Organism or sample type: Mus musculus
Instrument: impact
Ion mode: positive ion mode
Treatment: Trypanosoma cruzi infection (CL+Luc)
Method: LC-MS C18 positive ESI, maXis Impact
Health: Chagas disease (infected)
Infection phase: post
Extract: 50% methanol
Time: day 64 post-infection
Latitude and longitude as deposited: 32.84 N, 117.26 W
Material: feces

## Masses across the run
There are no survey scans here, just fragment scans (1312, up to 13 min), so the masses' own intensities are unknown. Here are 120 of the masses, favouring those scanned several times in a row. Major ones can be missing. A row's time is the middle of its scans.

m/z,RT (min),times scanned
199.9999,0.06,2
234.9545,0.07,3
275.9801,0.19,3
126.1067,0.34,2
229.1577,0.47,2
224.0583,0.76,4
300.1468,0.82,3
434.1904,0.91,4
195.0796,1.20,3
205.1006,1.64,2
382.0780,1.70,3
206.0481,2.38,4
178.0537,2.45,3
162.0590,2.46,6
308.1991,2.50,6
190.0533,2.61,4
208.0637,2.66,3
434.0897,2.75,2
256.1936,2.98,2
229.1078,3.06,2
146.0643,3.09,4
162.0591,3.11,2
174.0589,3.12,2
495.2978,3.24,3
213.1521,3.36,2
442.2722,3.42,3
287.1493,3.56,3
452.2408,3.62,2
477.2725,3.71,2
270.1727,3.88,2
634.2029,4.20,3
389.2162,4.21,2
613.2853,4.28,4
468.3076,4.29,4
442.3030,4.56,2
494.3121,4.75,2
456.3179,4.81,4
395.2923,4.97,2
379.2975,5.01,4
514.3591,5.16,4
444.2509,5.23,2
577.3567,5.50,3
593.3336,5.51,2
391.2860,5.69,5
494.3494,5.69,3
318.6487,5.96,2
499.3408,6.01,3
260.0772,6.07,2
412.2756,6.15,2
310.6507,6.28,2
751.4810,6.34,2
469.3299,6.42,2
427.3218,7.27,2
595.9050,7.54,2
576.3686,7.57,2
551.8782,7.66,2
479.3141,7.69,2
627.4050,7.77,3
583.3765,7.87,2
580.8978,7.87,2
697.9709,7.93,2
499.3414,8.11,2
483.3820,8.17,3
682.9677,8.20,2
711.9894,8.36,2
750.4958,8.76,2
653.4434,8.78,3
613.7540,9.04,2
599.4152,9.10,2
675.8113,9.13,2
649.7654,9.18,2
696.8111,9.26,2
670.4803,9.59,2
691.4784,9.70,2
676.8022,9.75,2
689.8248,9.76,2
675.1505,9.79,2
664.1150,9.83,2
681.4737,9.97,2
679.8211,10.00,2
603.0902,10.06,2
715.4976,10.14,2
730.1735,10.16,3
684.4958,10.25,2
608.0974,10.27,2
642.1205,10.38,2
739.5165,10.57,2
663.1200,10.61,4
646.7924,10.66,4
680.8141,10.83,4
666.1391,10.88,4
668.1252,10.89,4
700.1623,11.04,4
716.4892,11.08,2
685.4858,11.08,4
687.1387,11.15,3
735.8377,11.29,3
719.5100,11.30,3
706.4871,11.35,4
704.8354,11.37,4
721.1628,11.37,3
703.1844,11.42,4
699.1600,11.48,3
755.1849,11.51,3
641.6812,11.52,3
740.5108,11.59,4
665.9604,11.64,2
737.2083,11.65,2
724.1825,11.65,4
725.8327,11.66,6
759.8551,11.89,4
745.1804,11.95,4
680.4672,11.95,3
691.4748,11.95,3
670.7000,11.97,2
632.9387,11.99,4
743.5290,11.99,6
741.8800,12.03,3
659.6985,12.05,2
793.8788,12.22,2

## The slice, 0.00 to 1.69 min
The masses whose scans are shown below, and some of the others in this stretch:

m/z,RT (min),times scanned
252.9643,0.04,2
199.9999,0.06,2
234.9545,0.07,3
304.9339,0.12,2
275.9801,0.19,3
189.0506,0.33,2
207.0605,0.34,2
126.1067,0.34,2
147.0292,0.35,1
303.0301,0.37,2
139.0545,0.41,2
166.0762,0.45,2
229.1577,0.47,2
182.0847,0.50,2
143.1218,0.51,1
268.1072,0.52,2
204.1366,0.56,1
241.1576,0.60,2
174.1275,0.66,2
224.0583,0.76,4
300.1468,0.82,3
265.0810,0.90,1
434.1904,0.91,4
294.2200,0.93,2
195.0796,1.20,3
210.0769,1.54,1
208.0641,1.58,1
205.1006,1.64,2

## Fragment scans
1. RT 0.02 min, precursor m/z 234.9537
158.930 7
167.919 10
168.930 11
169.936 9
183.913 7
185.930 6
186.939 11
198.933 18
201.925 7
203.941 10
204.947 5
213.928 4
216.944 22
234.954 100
Reads as inorganic or metal-containing ion. (p = 0.80)

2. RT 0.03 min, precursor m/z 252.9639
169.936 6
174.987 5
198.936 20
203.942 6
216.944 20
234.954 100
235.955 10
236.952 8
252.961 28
Reads as inorganic or metal-containing ion. (p = 0.80)

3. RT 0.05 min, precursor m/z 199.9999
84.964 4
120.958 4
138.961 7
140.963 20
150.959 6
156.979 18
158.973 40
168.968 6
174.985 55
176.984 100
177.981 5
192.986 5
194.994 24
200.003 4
Reads as inorganic or metal-containing ion. (p = 0.80)

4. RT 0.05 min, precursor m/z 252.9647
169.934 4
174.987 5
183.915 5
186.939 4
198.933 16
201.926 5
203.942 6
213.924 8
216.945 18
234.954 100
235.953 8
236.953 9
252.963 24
Reads as inorganic or metal-containing ion. (p = 0.80)

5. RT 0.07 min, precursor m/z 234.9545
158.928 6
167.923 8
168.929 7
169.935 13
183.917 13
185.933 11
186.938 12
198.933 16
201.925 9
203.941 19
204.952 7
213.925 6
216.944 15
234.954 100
Reads as inorganic or metal-containing ion. (p = 0.80)

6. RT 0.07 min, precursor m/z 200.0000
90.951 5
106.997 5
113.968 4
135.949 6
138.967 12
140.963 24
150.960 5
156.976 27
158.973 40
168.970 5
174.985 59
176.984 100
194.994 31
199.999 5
Reads as inorganic or metal-containing ion. (p = 0.80)

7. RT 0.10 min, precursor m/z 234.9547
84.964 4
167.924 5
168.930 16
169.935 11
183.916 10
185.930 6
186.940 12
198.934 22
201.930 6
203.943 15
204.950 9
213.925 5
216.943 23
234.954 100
Reads as inorganic or metal-containing ion. (p = 0.80)

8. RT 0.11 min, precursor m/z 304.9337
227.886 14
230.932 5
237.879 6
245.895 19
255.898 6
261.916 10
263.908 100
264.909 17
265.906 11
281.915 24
Reads as inorganic or metal-containing ion. (p = 0.80)

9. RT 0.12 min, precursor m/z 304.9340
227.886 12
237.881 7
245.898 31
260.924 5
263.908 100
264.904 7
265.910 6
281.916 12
Reads as inorganic or metal-containing ion. (p = 0.80)

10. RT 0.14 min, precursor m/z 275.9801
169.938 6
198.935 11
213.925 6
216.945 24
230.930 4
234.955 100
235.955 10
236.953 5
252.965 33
Reads as inorganic or metal-containing ion. (p = 0.80)

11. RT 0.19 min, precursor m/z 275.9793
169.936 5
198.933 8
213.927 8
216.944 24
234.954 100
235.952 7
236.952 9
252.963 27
Reads as inorganic or metal-containing ion. (p = 0.80)

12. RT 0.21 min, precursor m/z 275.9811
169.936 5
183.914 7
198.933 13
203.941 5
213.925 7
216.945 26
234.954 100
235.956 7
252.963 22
Reads as inorganic or metal-containing ion. (p = 0.80)

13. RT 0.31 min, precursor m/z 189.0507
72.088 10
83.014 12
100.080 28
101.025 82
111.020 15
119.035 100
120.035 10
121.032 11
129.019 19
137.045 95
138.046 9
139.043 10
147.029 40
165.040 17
Tentative composition C6H9N2O5+. This spectrum alone may not be enough to confirm it. (p = 0.60).
Peak assignments:
83.014 C4H3O2+
101.025 C4H5O3+ loss of C2H4N2O2
111.020 C4H3N2O2+ loss of C2H6O3
119.035 C4H7O4+ loss of C2H2N2O
129.019 C5H5O4+ loss of CH4N2O
147.029 C5H7O5+ loss of CH2N2
Candidates for C6H8N2O5 [M+H]+, with the chance of each:
0.10 O=C1NC(=O)C(CC(O)C(=O)O)N1 (in silico)
0.90 something else

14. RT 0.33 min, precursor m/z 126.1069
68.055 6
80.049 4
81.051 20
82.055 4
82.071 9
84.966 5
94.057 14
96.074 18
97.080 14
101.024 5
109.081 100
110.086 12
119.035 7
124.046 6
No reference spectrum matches. No formula scored well. Mass differences fit NH3 to 109.081.

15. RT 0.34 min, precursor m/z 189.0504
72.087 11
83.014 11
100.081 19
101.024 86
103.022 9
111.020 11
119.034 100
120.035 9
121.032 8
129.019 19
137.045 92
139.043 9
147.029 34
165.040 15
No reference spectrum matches. Ranked ion formulas (unconfirmed): C6H9N2O5+, score 0.80. The first would be C6H8N2O5 as [M+H]+. Under C6H9N2O5+: fragments: 147.029 C5H7O5+, 129.019 C5H5O4+, 119.034 C4H7O4+, 111.020 C4H3N2O2+, 101.024 C4H5O3+, 83.014 C4H3O2+.

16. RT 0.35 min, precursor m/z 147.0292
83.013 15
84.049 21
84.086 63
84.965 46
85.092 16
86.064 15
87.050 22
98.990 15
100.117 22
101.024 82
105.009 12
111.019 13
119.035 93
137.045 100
C5H7O5+; most likely C5H6O5 as [M+H]+. No structure assigned. Much of the strong signal is not assigned to this ion.

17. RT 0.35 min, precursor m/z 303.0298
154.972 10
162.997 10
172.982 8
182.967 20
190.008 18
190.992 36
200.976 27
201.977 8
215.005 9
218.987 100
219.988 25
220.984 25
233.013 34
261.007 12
Reads as inorganic or metal-containing ion. (p = 0.80)

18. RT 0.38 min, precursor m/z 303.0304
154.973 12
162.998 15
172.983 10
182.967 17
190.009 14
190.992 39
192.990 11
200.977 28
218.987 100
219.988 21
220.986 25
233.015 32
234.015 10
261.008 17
Reads as inorganic or metal-containing ion. (p = 0.80)

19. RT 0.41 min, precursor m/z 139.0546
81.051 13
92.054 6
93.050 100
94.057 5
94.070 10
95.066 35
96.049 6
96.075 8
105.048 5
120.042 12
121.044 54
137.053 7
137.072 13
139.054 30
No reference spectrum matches. No formula scored well. Mass differences fit H2O to 121.044, CO2 to 95.066, CH2O2 to 93.050.

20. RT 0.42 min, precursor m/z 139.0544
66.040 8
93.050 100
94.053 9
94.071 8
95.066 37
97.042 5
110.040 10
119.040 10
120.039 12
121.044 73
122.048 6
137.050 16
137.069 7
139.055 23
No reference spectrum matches. No formula scored well. Mass differences fit H2O to 121.044, CO2 to 95.066, CH2O2 to 93.050.

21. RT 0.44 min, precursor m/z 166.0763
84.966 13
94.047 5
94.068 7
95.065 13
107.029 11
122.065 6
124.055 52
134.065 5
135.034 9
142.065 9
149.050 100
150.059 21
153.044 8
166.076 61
Reads as calcium adduct ion (CaC4H16NO3+). (p = 0.53)

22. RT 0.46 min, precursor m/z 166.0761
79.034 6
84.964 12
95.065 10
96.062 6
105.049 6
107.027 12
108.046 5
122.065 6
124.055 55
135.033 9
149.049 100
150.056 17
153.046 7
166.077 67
Reads as calcium adduct ion (CaC4H16NO3+). (p = 0.53)

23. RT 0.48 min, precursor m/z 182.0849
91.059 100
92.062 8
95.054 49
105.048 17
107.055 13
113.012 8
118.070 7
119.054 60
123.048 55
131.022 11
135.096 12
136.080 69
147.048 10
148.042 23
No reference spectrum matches. Ranked ion formulas (unconfirmed): C6H16NO3S+, score 0.63. The first would be C6H15NO3S as [M+H]+. Under C6H16NO3S+: assigned ions: 147.048 C6H11O2S+, 136.080 C5H14NOS+, 123.048 C4H11O2S+, 119.054 C5H11OS+, 118.070 C5H12NS+, 91.059 C4H11S+. Mass differences fit CH2O2 to 136.080.

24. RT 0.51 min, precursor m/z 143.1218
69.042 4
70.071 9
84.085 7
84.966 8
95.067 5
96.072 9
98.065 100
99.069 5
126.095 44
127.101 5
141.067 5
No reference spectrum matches. No formula scored well. Mass differences fit NH3 to 126.095, C2H7N to 98.065.

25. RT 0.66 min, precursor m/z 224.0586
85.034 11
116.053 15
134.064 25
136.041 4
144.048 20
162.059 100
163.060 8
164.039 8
Tentative composition C7H14NO5S+. Another ion of the same compound would help confirm this. (p = 0.59).
Peak assignments:
116.053 C5H10NS+
134.064 C5H12NOS+ loss of C2H2O4
144.048 C6H10NOS+ loss of CH4O4
162.059 C6H12NO2S+ loss of CH2O3
164.039 C5H10NO3S+ loss of C2H4O2

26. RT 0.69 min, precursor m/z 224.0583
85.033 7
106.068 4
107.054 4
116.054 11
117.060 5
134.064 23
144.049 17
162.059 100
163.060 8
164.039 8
Tentative composition C7H14NO5S+. Another ion of the same compound would help confirm this. (p = 0.58).
Peak assignments:
106.068 C4H12NS+
107.054 C4H11OS+
116.054 C5H10NS+
134.064 C5H12NOS+ loss of C2H2O4
144.049 C6H10NOS+ loss of CH4O4
162.059 C6H12NO2S+ loss of CH2O3
164.039 C5H10NO3S+ loss of C2H4O2

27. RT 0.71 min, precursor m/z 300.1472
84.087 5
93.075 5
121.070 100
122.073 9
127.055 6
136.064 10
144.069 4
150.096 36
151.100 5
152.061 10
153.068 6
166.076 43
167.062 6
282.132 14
Tentative composition C14H22NO6+. This scan alone may not settle the call.

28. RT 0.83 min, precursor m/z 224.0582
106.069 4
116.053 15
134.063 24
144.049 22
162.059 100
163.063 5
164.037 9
Tentative composition C7H14NO5S+. Another ion of the same compound would help confirm this. (p = 0.53).
Peak assignments:
106.069 C4H12NS+
116.053 C5H10NS+
134.063 C5H12NOS+ loss of C2H2O4
144.049 C6H10NOS+ loss of CH4O4
162.059 C6H12NO2S+ loss of CH2O3

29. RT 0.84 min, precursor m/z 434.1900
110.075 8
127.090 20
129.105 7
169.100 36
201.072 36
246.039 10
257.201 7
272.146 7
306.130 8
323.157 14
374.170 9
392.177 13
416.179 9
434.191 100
C17H32N5O4S2+; most likely C17H31N5O4S2 as [M+H]+. No structure assigned. This scan alone may not settle the call. (p = 0.78).
Peak assignments:
246.039 C8H12N3O2S2+
306.130 C15H20N3O2S+
323.157 C15H23N4O2S+
374.170 C15H28N5O2S2+ loss of C2H4O2
416.179 C17H30N5O3S2+ loss of H2O
434.191 C17H32N5O4S2+ (precursor)

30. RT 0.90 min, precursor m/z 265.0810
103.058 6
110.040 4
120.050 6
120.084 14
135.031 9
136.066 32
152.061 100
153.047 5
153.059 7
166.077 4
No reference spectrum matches. Ranked ion formulas (unconfirmed): C10H12F3N2O3+, score 0.18.

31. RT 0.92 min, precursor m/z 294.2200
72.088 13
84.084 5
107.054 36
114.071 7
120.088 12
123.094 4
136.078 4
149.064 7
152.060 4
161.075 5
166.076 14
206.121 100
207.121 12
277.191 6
Tentative composition C16H28N3O2+. Much of the strong signal is not assigned to this ion.

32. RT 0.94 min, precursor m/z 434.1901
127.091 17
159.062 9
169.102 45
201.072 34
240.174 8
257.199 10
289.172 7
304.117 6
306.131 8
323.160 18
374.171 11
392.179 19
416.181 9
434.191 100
C17H32N5O4S2+; most likely C17H31N5O4S2 as [M+H]+. No structure assigned. This scan alone may not settle the call. (p = 0.76).
Peak assignments:
169.102 C13H13+
257.199 C12H25N4O2+
289.172 C12H25N4O2S+
304.117 C12H22N3O2S2+
306.131 C12H24N3O2S2+
323.160 C12H27N4O2S2+
374.171 C15H28N5O2S2+ loss of C2H4O2
392.179 C15H30N5O3S2+ loss of C2H2O
416.181 C17H30N5O3S2+ loss of H2O
434.191 C17H32N5O4S2+ (precursor)

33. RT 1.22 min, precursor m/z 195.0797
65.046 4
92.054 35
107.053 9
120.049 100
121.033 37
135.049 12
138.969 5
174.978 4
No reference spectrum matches. Ranked ion formulas (unconfirmed): C6H15N2O3S+, score 0.41. Mass differences fit C2H5NO2 to 120.049.

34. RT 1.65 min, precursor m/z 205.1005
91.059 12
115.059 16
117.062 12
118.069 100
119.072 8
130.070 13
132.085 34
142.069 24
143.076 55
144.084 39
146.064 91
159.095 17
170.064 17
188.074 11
C11H13N2O2+; most likely C11H12N2O2 as [M+H]+. No structure assigned. Much of the strong signal is not assigned to this ion.

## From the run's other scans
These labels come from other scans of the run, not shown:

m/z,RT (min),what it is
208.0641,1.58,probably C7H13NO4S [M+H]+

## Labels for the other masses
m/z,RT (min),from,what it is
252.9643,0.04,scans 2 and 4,probably an inorganic or metal-containing ion
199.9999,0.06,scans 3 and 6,probably an inorganic or metal-containing ion
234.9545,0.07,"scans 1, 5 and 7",probably an inorganic or metal-containing ion
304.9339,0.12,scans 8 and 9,probably an inorganic or metal-containing ion
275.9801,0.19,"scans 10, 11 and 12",probably an inorganic or metal-containing ion
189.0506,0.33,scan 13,tentatively C6H9N2O5+
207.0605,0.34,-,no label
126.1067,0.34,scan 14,no label
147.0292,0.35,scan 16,probably C5H6O5 [M+H]+ (the spectrum may be mixed)
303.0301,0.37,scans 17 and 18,probably an inorganic or metal-containing ion
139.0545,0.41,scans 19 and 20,no label
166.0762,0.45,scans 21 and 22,probably a calcium adduct ion
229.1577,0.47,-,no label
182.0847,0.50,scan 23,no label
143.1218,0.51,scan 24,no label
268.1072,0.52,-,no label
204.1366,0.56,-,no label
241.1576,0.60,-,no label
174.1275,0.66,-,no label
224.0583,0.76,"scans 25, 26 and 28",tentatively C7H14NO5S+
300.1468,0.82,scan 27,tentatively C14H22NO6+
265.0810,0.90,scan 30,no label
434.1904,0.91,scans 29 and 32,probably C17H31N5O4S2 [M+H]+
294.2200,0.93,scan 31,tentatively C16H28N3O2+ (the spectrum may be mixed)
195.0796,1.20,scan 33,no label
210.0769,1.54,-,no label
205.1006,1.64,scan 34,probably C11H12N2O2 [M+H]+ (the spectrum may be mixed)